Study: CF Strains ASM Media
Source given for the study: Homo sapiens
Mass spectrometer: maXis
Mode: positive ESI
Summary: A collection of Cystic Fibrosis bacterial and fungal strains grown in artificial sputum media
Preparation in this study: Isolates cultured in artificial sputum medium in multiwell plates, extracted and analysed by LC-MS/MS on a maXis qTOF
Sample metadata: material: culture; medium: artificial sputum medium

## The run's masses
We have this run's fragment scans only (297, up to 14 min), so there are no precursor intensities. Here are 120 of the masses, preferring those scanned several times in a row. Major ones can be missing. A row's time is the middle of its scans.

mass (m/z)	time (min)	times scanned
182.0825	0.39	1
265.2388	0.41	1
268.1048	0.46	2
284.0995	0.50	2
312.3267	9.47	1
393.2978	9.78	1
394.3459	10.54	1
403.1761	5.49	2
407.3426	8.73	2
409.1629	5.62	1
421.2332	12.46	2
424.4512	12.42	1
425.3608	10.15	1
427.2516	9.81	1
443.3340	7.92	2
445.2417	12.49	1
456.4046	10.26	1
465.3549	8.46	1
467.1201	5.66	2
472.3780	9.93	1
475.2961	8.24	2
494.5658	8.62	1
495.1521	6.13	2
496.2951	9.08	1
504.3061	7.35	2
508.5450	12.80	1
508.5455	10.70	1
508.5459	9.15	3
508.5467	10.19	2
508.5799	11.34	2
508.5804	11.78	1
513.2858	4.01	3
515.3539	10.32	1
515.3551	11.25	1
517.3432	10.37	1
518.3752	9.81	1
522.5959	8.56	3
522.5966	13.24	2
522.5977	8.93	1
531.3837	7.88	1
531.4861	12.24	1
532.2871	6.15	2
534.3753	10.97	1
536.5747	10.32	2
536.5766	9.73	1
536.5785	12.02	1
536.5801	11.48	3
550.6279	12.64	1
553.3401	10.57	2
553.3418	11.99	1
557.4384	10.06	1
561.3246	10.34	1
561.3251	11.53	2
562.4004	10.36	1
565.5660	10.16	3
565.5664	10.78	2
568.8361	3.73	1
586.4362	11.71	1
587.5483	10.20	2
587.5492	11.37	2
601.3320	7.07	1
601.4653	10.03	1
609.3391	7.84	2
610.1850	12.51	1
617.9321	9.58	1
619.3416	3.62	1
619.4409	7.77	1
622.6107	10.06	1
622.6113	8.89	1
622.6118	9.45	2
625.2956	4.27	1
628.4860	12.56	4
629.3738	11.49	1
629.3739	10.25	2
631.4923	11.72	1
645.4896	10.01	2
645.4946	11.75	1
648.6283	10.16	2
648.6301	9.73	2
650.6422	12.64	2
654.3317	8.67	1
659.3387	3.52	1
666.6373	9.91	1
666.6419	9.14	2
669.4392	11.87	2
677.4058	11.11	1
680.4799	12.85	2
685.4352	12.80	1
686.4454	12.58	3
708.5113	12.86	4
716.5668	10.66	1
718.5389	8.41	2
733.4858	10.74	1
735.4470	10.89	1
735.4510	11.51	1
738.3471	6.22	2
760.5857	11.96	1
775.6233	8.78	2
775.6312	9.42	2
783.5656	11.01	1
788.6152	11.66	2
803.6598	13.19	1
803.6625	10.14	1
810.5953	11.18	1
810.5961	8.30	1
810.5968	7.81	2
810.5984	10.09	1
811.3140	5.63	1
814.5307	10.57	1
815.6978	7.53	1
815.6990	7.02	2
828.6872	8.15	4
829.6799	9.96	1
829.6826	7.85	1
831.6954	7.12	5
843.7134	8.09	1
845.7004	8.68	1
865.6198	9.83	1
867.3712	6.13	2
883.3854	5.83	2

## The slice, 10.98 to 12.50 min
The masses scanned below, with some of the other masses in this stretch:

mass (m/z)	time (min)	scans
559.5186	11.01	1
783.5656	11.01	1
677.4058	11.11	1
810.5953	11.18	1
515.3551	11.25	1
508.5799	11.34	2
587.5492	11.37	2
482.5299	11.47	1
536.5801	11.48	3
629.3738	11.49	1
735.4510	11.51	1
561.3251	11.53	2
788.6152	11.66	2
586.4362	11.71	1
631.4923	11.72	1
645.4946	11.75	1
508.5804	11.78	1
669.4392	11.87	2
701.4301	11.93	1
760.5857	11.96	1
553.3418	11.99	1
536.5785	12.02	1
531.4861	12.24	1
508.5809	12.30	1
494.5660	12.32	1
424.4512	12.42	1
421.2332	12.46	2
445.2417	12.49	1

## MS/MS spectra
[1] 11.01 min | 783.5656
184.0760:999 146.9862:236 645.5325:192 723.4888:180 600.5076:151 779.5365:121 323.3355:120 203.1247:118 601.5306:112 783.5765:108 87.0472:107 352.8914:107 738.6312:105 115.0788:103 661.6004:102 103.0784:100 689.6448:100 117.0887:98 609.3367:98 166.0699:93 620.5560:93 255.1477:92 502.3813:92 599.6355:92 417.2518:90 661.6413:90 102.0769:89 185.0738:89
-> Tentative composition C43H80N2O8P+.

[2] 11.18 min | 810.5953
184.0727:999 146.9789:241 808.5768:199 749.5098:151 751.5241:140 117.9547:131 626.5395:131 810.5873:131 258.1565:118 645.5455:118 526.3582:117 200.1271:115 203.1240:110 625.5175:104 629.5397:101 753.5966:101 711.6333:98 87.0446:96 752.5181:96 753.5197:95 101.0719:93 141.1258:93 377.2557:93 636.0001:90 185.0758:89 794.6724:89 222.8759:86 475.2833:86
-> A weak lead: PC 38:4, C46H84NO8P, [M+H]+. This scan alone may not settle the call.

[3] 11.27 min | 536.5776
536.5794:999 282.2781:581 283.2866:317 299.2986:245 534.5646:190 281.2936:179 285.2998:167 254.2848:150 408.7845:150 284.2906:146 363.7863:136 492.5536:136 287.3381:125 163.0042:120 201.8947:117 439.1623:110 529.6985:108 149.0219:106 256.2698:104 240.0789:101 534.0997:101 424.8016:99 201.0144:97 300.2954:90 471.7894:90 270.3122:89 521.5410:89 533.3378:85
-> Fragments: 492.5536 C34H70N+, 282.2781 C18H36NO+, 254.2848 C17H36N+. Tentative composition C36H74NO+.

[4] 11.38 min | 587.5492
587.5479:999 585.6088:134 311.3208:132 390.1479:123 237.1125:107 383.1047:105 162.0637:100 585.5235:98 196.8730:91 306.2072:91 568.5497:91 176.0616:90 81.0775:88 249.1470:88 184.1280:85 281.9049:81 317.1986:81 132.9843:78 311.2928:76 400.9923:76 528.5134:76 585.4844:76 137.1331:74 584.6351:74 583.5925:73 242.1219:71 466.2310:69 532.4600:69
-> Tentative composition C36H72N2NaO2+. This ion alone may not settle the call.

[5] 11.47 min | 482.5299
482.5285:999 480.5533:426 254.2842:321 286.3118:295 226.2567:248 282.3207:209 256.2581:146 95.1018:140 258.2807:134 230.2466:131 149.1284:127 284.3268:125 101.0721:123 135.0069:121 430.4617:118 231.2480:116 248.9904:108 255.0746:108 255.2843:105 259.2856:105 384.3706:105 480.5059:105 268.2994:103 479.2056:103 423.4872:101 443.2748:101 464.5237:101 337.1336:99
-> Low-mass fragments fit 101.0721 C4H9N2O+.

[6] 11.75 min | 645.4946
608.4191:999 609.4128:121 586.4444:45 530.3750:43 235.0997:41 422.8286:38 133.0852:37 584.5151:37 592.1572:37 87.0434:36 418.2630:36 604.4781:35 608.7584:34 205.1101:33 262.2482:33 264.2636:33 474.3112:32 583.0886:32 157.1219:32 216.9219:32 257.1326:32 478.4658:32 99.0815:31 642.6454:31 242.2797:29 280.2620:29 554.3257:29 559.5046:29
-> Tentative composition C35H70N2O6P+. This scan alone may not settle the call. Much of the strong signal is not assigned to this ion.

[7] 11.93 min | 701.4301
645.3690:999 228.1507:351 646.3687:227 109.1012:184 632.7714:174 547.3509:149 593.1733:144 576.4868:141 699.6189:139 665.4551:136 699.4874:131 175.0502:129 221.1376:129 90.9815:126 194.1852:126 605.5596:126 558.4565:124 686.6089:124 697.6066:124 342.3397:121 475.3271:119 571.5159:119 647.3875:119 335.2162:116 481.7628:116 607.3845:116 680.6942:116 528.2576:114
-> Neutral losses: HCl to 665.4551, C4H8 to 645.3690. Low-mass fragments fit 109.1012 C8H13+.

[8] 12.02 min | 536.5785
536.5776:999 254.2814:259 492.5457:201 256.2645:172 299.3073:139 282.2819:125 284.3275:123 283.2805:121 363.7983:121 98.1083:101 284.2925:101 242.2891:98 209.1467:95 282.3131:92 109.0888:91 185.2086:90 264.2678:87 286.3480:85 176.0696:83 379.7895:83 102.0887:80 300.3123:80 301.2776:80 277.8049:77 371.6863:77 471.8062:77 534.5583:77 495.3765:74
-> Tentative composition C36H74NO+. This scan alone may not settle the call.

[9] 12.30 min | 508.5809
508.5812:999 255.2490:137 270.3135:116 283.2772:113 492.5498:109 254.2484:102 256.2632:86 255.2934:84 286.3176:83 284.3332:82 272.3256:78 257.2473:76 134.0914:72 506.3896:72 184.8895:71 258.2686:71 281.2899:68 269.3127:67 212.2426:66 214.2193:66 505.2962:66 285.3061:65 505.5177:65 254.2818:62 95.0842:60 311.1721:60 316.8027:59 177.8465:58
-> Tentative composition C35H74N+. This scan alone may not settle the call.

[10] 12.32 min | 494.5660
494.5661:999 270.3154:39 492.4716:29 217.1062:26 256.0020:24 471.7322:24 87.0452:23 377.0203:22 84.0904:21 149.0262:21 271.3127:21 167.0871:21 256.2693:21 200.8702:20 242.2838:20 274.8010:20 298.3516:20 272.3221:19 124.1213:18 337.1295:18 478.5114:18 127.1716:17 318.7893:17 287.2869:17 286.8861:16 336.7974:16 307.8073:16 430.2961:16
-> Tentative composition C34H72N+.

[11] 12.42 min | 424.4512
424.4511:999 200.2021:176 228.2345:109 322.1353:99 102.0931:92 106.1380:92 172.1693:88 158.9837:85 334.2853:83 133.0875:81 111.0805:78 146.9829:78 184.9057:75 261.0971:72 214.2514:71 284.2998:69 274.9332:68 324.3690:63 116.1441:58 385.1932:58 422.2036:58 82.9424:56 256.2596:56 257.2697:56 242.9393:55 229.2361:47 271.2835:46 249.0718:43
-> Tentative composition C28H58NO+.

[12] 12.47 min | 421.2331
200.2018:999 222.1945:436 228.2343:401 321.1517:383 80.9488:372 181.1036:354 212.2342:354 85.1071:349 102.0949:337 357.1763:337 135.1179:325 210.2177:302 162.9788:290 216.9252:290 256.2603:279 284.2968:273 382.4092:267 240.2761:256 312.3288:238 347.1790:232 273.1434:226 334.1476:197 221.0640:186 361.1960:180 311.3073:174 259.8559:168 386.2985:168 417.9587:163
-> Tentative composition C18H39NaO7P+. This scan alone may not settle the call. Much of the strong signal is not assigned to this ion.

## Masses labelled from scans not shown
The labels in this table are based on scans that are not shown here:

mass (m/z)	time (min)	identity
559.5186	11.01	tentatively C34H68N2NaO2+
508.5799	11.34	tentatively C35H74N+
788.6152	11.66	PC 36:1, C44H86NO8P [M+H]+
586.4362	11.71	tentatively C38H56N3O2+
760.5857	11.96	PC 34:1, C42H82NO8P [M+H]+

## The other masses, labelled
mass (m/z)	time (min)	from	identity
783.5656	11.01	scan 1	tentatively C43H80N2O8P+
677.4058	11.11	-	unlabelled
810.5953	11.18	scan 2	tentatively PC 38:4, C46H84NO8P [M+H]+
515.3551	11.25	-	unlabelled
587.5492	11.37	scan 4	tentatively C36H72N2NaO2+
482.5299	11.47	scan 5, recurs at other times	unlabelled (perhaps background, or a peak's tail)
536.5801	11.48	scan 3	tentatively C36H74NO+
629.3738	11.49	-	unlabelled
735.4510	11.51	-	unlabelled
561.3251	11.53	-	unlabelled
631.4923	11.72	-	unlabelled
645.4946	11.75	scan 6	tentatively C35H70N2O6P+ (the spectrum may be mixed)
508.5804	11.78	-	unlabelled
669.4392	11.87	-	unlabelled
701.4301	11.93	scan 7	unlabelled
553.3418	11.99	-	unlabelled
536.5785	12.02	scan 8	tentatively C36H74NO+
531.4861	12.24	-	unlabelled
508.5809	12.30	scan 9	tentatively C35H74N+
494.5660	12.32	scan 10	tentatively C34H72N+
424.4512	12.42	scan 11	tentatively C28H58NO+
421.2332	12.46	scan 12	tentatively C18H39NaO7P+ (the spectrum may be mixed)
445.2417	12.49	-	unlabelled